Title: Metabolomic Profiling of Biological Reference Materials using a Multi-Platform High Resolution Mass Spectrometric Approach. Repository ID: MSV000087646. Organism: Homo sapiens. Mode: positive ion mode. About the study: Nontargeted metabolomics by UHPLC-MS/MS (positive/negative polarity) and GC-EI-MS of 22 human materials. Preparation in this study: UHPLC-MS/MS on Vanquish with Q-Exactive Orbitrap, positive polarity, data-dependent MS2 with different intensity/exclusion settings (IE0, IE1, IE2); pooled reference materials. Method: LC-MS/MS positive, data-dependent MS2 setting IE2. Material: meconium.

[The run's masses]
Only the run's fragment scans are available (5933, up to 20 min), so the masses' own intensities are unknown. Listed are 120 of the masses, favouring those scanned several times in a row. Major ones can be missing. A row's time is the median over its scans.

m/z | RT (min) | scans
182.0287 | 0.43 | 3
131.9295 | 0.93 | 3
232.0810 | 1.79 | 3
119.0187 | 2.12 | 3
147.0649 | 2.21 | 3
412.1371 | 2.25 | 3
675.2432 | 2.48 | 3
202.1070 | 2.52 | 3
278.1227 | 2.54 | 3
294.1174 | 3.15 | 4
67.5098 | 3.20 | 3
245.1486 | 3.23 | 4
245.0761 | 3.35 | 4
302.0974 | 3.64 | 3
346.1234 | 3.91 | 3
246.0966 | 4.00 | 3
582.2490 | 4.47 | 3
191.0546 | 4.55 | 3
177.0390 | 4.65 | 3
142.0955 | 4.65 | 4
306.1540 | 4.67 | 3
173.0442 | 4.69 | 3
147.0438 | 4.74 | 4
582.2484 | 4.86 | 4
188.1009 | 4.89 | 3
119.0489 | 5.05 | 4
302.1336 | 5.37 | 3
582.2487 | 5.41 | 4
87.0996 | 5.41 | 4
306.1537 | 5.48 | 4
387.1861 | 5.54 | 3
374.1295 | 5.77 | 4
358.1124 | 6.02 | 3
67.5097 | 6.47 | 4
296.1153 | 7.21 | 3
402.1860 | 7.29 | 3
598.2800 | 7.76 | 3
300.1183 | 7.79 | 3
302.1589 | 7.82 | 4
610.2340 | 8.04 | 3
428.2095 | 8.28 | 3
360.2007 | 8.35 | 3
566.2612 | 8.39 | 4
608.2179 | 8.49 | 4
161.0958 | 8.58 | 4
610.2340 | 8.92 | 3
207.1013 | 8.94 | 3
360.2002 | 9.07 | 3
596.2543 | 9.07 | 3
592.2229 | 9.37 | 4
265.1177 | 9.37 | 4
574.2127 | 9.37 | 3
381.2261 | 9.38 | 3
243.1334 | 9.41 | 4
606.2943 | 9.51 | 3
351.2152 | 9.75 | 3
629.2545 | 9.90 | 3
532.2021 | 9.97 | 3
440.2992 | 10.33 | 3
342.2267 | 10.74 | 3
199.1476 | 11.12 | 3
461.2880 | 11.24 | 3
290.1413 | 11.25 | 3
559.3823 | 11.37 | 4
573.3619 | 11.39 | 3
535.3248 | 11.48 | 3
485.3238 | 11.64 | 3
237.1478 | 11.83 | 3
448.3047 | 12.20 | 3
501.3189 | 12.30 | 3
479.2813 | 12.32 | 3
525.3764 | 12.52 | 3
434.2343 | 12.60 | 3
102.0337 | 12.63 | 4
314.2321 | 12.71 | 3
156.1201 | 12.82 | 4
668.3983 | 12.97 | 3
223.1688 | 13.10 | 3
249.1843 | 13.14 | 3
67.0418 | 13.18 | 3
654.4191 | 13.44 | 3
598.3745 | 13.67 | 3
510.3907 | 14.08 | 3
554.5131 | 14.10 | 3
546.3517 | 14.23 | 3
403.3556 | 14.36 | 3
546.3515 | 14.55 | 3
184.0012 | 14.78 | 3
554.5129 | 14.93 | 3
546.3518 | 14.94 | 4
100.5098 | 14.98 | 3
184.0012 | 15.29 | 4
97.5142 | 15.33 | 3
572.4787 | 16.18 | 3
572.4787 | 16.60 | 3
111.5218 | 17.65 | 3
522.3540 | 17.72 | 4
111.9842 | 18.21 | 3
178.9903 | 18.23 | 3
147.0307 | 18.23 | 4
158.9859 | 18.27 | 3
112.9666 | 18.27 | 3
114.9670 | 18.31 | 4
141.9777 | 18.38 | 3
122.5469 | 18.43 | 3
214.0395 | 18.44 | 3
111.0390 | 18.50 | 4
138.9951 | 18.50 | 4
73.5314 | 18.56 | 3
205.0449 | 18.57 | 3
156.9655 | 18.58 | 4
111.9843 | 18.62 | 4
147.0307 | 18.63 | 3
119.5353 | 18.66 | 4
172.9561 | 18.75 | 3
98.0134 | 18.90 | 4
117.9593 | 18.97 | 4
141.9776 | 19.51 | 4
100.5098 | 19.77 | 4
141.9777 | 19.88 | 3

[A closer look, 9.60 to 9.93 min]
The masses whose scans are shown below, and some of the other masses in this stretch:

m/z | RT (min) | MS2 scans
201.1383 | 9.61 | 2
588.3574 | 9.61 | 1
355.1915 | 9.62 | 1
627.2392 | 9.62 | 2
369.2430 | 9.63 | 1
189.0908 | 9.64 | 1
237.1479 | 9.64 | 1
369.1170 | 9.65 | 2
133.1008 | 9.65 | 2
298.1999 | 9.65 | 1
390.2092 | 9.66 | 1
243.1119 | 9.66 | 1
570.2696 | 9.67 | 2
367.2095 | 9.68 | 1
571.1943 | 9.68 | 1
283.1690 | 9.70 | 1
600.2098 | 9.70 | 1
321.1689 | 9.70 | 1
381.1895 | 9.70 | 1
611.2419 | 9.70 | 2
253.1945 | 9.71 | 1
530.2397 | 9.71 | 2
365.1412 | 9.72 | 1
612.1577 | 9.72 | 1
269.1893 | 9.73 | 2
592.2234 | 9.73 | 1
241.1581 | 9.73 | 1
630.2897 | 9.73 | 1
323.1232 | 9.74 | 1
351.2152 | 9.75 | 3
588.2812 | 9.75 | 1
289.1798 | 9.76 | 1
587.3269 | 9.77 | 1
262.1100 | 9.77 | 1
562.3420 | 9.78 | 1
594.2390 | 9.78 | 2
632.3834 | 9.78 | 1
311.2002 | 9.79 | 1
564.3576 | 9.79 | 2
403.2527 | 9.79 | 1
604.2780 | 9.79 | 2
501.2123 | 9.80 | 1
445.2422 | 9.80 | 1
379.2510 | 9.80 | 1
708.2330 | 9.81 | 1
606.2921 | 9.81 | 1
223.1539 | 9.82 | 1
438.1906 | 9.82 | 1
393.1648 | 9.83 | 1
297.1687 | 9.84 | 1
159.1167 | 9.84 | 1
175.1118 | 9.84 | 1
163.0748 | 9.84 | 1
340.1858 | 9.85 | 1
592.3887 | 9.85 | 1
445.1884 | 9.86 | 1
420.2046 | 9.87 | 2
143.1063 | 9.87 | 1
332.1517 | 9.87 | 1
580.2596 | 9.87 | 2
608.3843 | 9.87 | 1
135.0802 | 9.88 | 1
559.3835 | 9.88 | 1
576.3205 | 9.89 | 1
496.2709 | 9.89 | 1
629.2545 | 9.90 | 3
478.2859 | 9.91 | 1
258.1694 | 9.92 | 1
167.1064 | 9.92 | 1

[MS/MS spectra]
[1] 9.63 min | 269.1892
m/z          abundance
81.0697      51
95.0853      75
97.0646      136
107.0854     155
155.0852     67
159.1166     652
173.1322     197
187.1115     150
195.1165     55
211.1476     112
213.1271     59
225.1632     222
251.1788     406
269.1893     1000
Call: Ion formula C19H25O+; adduct and structure open. (p = 1.00).
Peak formulas, by exact mass:
- 269.1893: precursor
- 251.1788: C19H23+ loss of H2O
- 225.1632: C17H21+ loss of C2H4O
- 213.1271: C15H17O+ loss of C4H8
- 211.1476: C16H19+ loss of C3H6O
- 195.1165: C15H15+ loss of C4H10O
- 187.1115: C13H15O+ loss of C6H10
- 173.1322: C13H17+ loss of C6H8O
- 159.1166: C12H15+
- 155.0852: C12H11+
- 107.0854: C8H11+
- 97.0646: C6H9O+
- 95.0853: C7H11+
- 81.0697: C6H9+

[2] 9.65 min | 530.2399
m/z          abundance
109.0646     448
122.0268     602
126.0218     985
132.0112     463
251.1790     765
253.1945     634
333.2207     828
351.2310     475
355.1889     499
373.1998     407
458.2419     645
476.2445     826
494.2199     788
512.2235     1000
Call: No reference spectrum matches. No formula scored well. Neutral losses: 2 H2O to 494.2199. Small ions: 109.0646 C7H9O+.

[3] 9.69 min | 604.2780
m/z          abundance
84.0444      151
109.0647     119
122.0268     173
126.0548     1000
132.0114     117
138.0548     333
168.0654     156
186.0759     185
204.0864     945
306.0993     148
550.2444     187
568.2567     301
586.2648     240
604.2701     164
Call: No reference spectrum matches. Candidate ion formulas, none certain: C28H46NO11S+ 0.81. Assuming C28H46NO11S+: assigned ions: 568.2567 C28H42NO9S+, 550.2444 C28H40NO8S+, 306.0993 C12H20NO6S+, 204.0864 C8H14NO5+, 186.0759 C8H12NO4+, 168.0654 C8H10NO3+, 138.0548 C7H8NO2+, 132.0114 C4H6NO2S+, 126.0548 C6H8NO2+, 122.0268 C3H8NO2S+, 109.0647 C7H9O+, 84.0444 C4H6NO+. Neutral losses: 2 H2O to 568.2567.

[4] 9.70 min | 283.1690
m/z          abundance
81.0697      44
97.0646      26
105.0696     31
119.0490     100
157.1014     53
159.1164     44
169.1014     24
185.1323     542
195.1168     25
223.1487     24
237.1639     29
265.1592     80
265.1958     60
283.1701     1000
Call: Ion formula C19H23O2+; adduct and structure open. (p = 0.97).
Peak formulas, by exact mass:
- 283.1701: precursor
- 265.1592: C19H21O+ loss of H2O
- 237.1639: C18H21+ loss of CH2O2
- 223.1487: C17H19+ loss of C2H4O2
- 195.1168: C15H15+ loss of C4H8O2
- 185.1323: C14H17+ loss of C5H6O2
- 169.1014: C13H13+
- 159.1164: C12H15+
- 157.1014: C12H13+
- 119.0490: C8H7O+
- 105.0696: C8H9+
- 97.0646: C6H9O+
- 81.0697: C6H9+

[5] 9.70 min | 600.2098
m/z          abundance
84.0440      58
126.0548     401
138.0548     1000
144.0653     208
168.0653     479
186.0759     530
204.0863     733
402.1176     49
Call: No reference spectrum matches. Candidate ion formulas, none certain: C27H38NO12S+ 0.15. Small ions: 168.0653 C8H10NO3+, 144.0653 C6H10NO3+, 138.0548 C7H8NO2+, 126.0548 C6H8NO2+, 84.0440 C4H6NO+.

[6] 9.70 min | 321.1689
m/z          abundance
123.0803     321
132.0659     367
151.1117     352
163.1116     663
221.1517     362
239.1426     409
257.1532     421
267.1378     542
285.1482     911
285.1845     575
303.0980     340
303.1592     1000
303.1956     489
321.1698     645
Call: C18H25O5+; most likely C18H24O5 as [M+H]+. No structure assigned. (p = 0.84).
Peak formulas, by exact mass:
- 321.1698: precursor
- 303.1592: C18H23O4+ loss of H2O
- 285.1482: C18H21O3+ loss of 2 H2O
- 267.1378: C18H19O2+ loss of 3 H2O
- 257.1532: C17H21O2+ loss of CH2O2 + H2O
- 239.1426: C17H19O+
- 163.1116: C11H15O+
- 151.1117: C10H15O+
- 123.0803: C8H11O+

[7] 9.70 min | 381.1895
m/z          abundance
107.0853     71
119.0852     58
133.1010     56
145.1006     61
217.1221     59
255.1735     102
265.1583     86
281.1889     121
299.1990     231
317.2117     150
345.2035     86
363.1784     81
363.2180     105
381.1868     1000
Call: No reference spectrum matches. No formula scored well. Neutral losses: H2O to 363.1784. Small ions: 145.1006 C11H13+, 133.1010 C10H13+, 119.0852 C9H11+, 107.0853 C8H11+.

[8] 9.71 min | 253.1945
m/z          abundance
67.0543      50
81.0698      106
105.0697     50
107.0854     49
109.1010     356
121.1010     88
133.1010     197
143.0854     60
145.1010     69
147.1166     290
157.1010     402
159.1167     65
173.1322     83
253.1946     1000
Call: Ion formula C19H25+; adduct and structure open. (p = 1.00).
Peak formulas, by exact mass:
- 253.1946: precursor
- 173.1322: C13H17+ loss of C6H8
- 159.1167: C12H15+ loss of C7H10
- 157.1010: C12H13+ loss of C7H12
- 147.1166: C11H15+
- 145.1010: C11H13+
- 143.0854: C11H11+
- 133.1010: C10H13+
- 121.1010: C9H13+
- 109.1010: C8H13+
- 107.0854: C8H11+
- 105.0697: C8H9+
- 81.0698: C6H9+
- 67.0543: C5H7+

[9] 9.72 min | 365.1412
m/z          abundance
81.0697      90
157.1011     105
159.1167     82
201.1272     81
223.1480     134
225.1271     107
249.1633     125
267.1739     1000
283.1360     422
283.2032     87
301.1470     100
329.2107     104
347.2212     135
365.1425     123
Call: Ion formula probably C19H25O5S+. (p = 0.63).
Peak formulas, by exact mass:
- 365.1425: precursor
- 283.1360: C15H23O3S+ loss of C4H2O2
- 267.1739: C19H23O+ loss of H2O4S
- 225.1271: C16H17O+
- 223.1480: C17H19+
- 201.1272: C14H17O+
- 159.1167: C12H15+
- 157.1011: C12H13+
- 81.0697: C6H9+

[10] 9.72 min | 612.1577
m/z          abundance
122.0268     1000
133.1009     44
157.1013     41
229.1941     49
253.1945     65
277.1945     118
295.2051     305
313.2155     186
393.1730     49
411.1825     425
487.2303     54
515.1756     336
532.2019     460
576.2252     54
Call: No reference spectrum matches. Candidate ion formulas, none certain: C23H34NO16S+ 0.09. Neutral losses: SO3 to 532.2019.

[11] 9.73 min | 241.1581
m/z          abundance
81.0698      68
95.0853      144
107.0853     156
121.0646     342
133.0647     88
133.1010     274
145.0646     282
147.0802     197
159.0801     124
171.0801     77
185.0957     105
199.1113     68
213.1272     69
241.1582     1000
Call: Ion formula C17H21O+; adduct and structure open. (p = 1.00).
Peak formulas, by exact mass:
- 241.1582: precursor
- 213.1272: C15H17O+ loss of C2H4
- 199.1113: C14H15O+ loss of C3H6
- 185.0957: C13H13O+ loss of C4H8
- 171.0801: C12H11O+ loss of C5H10
- 159.0801: C11H11O+ loss of C6H10
- 147.0802: C10H11O+ loss of C7H10
- 145.0646: C10H9O+ loss of C7H12
- 133.1010: C10H13+
- 133.0647: C9H9O+
- 121.0646: C8H9O+
- 107.0853: C8H11+
- 95.0853: C7H11+
- 81.0698: C6H9+

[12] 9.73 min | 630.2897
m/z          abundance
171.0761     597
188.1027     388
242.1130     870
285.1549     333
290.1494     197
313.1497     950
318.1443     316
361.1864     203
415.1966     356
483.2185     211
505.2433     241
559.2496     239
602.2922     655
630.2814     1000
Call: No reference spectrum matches. No formula scored well. Small ions: 171.0761 C7H11N2O3+.

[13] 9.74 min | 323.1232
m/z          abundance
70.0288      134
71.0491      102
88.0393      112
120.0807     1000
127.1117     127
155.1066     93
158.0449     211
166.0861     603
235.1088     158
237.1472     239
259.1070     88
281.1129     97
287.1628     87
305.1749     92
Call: C15H19N2O6+; most likely C15H18N2O6 as [M+H]+. No structure assigned. (p = 0.99).
Chance of each structure for C15H18N2O6 [M+H]+:
- 0.15 CC(=O)NC(CC(=O)O)C(=O)NC(Cc1ccccc1)C(=O)O (in silico)
- 0.03 CC(=O)NC(Cc1ccccc1)C(=O)NC(CC(=O)O)C(=O)O
- 0.82 something else
Peak formulas, by exact mass:
- 281.1129: C13H17N2O5+ loss of C2H2O
- 259.1070: C14H15N2O3+ loss of CH2O2 + H2O
- 166.0861: C9H12NO2+
- 158.0449: C6H8NO4+
- 155.1066: C9H15O2+
- 127.1117: C8H15O+
- 120.0807: C8H10N+
- 88.0393: C3H6NO2+
- 71.0491: C4H7O+
- 70.0288: C3H4NO+

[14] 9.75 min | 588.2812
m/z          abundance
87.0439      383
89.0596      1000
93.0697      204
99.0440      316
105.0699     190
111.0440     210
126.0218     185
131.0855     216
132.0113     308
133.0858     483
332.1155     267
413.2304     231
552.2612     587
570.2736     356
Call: Ion formula probably C26H47NNaO10S+. Another ion of the same compound would help confirm this. (p = 0.53).
Peak formulas, by exact mass:
- 332.1155: C14H22NO6S+
- 133.0858: C6H13O3+
- 132.0113: C4H6NO2S+
- 131.0855: C10H11+
- 126.0218: C2H8NO3S+
- 111.0440: C6H7O2+
- 105.0699: C8H9+
- 99.0440: C5H7O2+
- 93.0697: C7H9+
- 89.0596: C4H9O2+
- 87.0439: C4H7O2+

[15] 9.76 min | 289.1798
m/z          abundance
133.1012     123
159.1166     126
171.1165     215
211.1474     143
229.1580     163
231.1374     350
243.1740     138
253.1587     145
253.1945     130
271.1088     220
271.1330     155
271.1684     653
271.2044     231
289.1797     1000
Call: Ion formula C18H25O3+; adduct and structure open. (p = 0.98).
Peak formulas, by exact mass:
- 289.1797: precursor
- 271.1684: C18H23O2+ loss of H2O
- 253.1587: C18H21O+ loss of 2 H2O
- 243.1740: C17H23O+ loss of CH2O2
- 231.1374: C15H19O2+ loss of C3H6O
- 229.1580: C16H21O+ loss of C2H4O2
- 211.1474: C16H19+ loss of C2H6O3
- 171.1165: C13H15+
- 159.1166: C12H15+
- 133.1012: C10H13+

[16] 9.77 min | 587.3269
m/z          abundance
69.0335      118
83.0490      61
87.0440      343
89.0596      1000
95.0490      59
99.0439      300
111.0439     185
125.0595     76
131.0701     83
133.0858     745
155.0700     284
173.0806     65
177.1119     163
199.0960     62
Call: C26H51O14+; most likely C26H50O14 as [M+H]+. No structure assigned. (p = 0.89).
Chance of each structure for C26H50O14 [M+H]+:
- 0.09 OCCOCCOCCOCCOCCOC1COC2C(OCCOCCOCCOCCOCCO)COC12 (in silico)
- 0.04 O=C(CCCCC(=O)OCCOCCOCCOCCOCCO)OCCOCCOCCOCCOCCO (in silico)
- 0.87 something else
Peak formulas, by exact mass:
- 199.0960: C10H15O4+
- 177.1119: C8H17O4+
- 173.0806: C8H13O4+
- 155.0700: C8H11O3+
- 133.0858: C6H13O3+
- 131.0701: C6H11O3+
- 125.0595: C7H9O2+
- 111.0439: C6H7O2+
- 99.0439: C5H7O2+
- 95.0490: C6H7O+
- 89.0596: C4H9O2+
- 87.0440: C4H7O2+
- 83.0490: C5H7O+
- 69.0335: C4H5O+

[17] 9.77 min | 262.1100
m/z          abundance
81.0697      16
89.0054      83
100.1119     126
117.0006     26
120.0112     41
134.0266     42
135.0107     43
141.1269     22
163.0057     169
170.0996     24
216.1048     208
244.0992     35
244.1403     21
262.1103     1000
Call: C11H20NO4S+; most likely C11H19NO4S as [M+H]+. No structure assigned. (p = 0.84).
Peak formulas, by exact mass:
- 262.1103: precursor
- 244.0992: C11H18NO3S+ loss of H2O
- 216.1048: C10H18NO2S+ loss of CH2O2
- 170.0996: C9H16NS+ loss of C2H4O4
- 163.0057: C5H7O4S+ loss of C6H13N
- 141.1269: C9H17O+
- 135.0107: C4H7O3S+
- 134.0266: C4H8NO2S+
- 120.0112: C3H6NO2S+
- 117.0006: C4H5O2S+
- 100.1119: C6H14N+
- 89.0054: C3H5OS+
- 81.0697: C6H9+

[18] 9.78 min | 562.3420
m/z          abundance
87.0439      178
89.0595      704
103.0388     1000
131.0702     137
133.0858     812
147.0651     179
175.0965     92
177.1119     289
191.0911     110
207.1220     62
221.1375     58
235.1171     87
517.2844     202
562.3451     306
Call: C24H52NO13+; most likely C24H48O13 as [M+NH4]+. No structure assigned. (p = 0.99). Class: Carboxylic acids and derivatives.
Chance of each structure for C24H48O13 [M+NH4]+:
- 0.19 CCOC(=O)COCCOCCOCCOCCOCCOCCOCCOCCOCCOCCO (in silico)
- 0.03 COC(=O)CCOCCOCCOCCOCCOCCOCCOCCOCCOCCOCCO
- 0.78 something else
Peak formulas, by exact mass:
- 562.3451: precursor
- 517.2844: C22H45O13+ loss of C2H7N
- 235.1171: C10H19O6+
- 221.1375: C10H21O5+
- 207.1220: C9H19O5+
- 191.0911: C8H15O5+
- 177.1119: C8H17O4+
- 175.0965: C8H15O4+
- 147.0651: C6H11O4+
- 133.0858: C6H13O3+
- 131.0702: C6H11O3+
- 103.0388: C4H7O3+
- 89.0595: C4H9O2+
- 87.0439: C4H7O2+

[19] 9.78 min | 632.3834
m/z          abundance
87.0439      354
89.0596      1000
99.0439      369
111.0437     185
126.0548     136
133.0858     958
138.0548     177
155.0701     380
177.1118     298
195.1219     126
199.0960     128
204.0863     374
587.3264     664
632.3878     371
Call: Ion formula probably C28H58NO14+. (p = 0.59).
Peak formulas, by exact mass:
- 632.3878: precursor
- 587.3264: C26H51O14+ loss of C2H7N
- 204.0863: C8H14NO5+
- 199.0960: C10H15O4+
- 195.1219: C8H19O5+
- 177.1118: C8H17O4+
- 155.0701: C8H11O3+
- 133.0858: C6H13O3+
- 111.0437: C6H7O2+
- 99.0439: C5H7O2+
- 89.0596: C4H9O2+
- 87.0439: C4H7O2+

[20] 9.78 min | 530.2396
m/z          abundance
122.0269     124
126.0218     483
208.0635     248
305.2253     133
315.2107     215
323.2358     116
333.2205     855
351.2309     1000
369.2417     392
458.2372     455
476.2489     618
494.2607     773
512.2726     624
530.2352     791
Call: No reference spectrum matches. No formula scored well.

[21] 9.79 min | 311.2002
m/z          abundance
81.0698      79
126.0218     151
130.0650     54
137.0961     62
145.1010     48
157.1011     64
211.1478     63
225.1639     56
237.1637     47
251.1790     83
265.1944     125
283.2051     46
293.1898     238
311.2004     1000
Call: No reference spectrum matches. No formula scored well. Neutral losses: H2O to 293.1898, CO to 283.2051, CH2O2 to 265.1944, C2H4O2 to 251.1790. Small ions: 157.1011 C12H13+, 145.1010 C11H13+, 137.0961 C9H13O+, 81.0698 C6H9+.

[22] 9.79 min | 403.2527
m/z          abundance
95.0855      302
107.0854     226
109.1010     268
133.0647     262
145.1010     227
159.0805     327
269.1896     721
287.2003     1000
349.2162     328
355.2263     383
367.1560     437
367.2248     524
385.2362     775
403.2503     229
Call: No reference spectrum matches. No formula scored well. Small ions: 145.1010 C11H13+, 109.1010 C8H13+, 107.0854 C8H11+, 95.0855 C7H11+.

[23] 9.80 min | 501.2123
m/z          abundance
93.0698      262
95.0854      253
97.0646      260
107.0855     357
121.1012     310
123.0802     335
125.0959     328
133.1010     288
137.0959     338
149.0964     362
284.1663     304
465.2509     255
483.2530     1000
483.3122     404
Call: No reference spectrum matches. No formula scored well. Small ions: 149.0964 C10H13O+, 137.0959 C9H13O+, 133.1010 C10H13+, 125.0959 C8H13O+, 123.0802 C8H11O+, 121.1012 C9H13+, 107.0855 C8H11+, 97.0646 C6H9O+, 95.0854 C7H11+, 93.0698 C7H9+.

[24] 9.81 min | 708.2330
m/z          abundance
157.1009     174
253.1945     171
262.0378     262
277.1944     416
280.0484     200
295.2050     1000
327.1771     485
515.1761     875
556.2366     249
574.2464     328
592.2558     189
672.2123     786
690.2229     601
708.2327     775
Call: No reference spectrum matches. No formula scored well. Neutral losses: H2O to 690.2229, 2 H2O to 672.2123. Small ions: 157.1009 C12H13+.

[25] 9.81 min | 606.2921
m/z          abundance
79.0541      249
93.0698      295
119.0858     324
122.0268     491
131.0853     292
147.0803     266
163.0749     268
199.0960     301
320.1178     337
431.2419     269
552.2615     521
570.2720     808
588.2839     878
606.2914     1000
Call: C28H48NO11S+; most likely C28H47NO11S as [M+H]+. No structure assigned. (p = 0.74).
Peak formulas, by exact mass:
- 606.2914: precursor
- 588.2839: C28H46NO10S+ loss of H2O
- 570.2720: C28H44NO9S+ loss of 2 H2O
- 552.2615: C28H42NO8S+ loss of 3 H2O
- 431.2419: C25H35O6+
- 320.1178: C9H22NO11+
- 199.0960: C10H15O4+
- 163.0749: C10H11O2+
- 147.0803: C10H11O+
- 131.0853: C10H11+
- 122.0268: C3H8NO2S+
- 119.0858: C9H11+
- 93.0698: C7H9+
- 79.0541: C6H7+

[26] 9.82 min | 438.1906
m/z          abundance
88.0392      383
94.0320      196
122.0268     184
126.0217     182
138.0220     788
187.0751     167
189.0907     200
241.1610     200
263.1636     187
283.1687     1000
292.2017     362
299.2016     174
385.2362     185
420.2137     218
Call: Ion formula probably C20H33NNaO6S+. Another ion of the same compound would help confirm this. (p = 0.59).
Peak formulas, by exact mass:
- 283.1687: C19H23O2+
- 263.1636: C16H23O3+
- 241.1610: C14H25OS+
- 189.0907: C12H13O2+
- 138.0220: C3H8NO3S+
- 126.0217: C2H8NO3S+
- 122.0268: C3H8NO2S+
- 94.0320: C2H8NOS+
- 88.0392: C3H6NO2+

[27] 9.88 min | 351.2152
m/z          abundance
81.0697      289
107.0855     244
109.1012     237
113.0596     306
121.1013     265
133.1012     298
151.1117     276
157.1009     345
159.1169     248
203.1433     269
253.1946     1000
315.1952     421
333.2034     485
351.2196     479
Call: C20H31O5+; most likely C20H30O5 as [M+H]+. No structure assigned. (p = 0.81).
Peak formulas, by exact mass:
- 351.2196: precursor
- 315.1952: C20H27O3+ loss of 2 H2O
- 253.1946: C19H25+
- 203.1433: C14H19O+
- 159.1169: C12H15+
- 157.1009: C12H13+
- 151.1117: C10H15O+
- 133.1012: C10H13+
- 121.1013: C9H13+
- 113.0596: C6H9O2+
- 109.1012: C8H13+
- 107.0855: C8H11+
- 81.0697: C6H9+

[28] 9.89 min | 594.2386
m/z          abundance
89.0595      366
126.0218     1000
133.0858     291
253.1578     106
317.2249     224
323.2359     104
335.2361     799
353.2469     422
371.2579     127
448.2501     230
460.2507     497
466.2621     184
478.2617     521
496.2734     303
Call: C26H44NO10S2+; most likely C26H43NO10S2 as [M+H]+. No structure assigned. (p = 0.76).
Peak formulas, by exact mass:
- 496.2734: C26H42NO6S+ loss of H2O4S
- 466.2621: C25H40NO5S+
- 448.2501: C25H38NO4S+
- 371.2579: C24H35O3+
- 353.2469: C24H33O2+
- 335.2361: C24H31O+
- 323.2359: C23H31O+
- 317.2249: C24H29+
- 253.1578: C18H21O+
- 133.0858: C6H13O3+
- 126.0218: C2H8NO3S+
- 89.0595: C4H9O2+

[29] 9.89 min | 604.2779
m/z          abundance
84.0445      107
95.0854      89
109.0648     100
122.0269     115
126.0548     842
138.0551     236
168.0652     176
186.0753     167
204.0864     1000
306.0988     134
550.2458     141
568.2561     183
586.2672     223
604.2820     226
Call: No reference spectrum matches. Candidate ion formulas, none certain: C28H46NO11S+ 0.29. Neutral losses: H2O to 586.2672, 2 H2O to 568.2561, 3 H2O to 550.2458. Small ions: 168.0652 C8H10NO3+, 138.0551 C7H8NO2+, 126.0548 C6H8NO2+, 109.0648 C7H9O+, 95.0854 C7H11+, 84.0445 C4H6NO+.

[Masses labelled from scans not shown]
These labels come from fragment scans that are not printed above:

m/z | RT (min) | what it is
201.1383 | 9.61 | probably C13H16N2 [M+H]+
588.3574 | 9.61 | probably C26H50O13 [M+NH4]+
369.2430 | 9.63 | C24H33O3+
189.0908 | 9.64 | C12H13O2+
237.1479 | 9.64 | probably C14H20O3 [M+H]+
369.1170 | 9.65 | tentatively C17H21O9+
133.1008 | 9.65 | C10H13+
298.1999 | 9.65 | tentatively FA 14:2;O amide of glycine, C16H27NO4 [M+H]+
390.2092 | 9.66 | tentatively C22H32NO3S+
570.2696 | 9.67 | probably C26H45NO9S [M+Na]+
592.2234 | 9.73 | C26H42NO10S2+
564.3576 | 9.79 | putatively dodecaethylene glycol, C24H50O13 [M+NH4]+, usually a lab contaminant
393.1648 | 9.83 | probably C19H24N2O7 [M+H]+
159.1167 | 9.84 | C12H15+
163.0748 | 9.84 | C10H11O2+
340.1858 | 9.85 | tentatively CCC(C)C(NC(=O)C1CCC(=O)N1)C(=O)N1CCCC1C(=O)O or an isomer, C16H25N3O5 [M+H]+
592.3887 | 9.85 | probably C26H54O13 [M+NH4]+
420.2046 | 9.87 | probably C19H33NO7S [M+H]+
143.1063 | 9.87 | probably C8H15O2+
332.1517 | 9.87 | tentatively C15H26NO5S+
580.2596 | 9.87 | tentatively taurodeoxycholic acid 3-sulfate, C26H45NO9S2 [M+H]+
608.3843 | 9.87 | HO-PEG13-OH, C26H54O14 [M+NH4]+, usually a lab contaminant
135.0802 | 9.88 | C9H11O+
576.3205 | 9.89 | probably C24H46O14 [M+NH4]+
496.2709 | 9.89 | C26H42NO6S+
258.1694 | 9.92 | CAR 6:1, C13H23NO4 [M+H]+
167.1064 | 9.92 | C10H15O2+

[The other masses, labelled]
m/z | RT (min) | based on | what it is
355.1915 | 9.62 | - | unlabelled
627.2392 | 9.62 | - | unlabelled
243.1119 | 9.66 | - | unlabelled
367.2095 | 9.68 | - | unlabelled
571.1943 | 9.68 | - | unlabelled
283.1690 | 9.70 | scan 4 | C19H23O2+
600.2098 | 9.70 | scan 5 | unlabelled
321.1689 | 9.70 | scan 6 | probably C18H24O5 [M+H]+
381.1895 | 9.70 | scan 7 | unlabelled
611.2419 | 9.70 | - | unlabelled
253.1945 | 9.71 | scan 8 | C19H25+
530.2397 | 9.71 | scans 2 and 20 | unlabelled
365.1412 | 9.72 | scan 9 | tentatively C19H25O5S+
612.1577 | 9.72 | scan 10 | unlabelled
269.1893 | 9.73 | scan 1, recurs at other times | C19H25O+ (perhaps background, or a peak's tail)
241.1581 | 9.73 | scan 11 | C17H21O+
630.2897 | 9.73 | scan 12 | unlabelled
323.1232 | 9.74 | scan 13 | probably C15H18N2O6 [M+H]+
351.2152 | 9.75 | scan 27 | probably C20H30O5 [M+H]+
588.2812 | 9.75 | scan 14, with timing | tentatively C26H47NNaO10S+, though it may just be [M+H-H2O]+ of the molecule that gives 606.2921 (C28H47NO11S)
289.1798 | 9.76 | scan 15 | C18H25O3+
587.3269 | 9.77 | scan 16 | probably C26H50O14 [M+H]+
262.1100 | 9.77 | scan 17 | probably C11H19NO4S [M+H]+
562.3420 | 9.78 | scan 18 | probably C24H48O13 [M+NH4]+
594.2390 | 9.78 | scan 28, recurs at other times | probably C26H43NO10S2 [M+H]+ (perhaps background, or a peak's tail)
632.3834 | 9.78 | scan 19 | tentatively C28H58NO14+
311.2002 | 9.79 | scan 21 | unlabelled
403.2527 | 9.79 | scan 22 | unlabelled
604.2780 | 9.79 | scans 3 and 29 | unlabelled
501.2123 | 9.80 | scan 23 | unlabelled
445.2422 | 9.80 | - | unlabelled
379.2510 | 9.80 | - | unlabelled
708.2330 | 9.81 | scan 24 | unlabelled
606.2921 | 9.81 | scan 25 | probably C28H47NO11S [M+H]+
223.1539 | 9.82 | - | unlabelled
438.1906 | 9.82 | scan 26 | tentatively C20H33NNaO6S+
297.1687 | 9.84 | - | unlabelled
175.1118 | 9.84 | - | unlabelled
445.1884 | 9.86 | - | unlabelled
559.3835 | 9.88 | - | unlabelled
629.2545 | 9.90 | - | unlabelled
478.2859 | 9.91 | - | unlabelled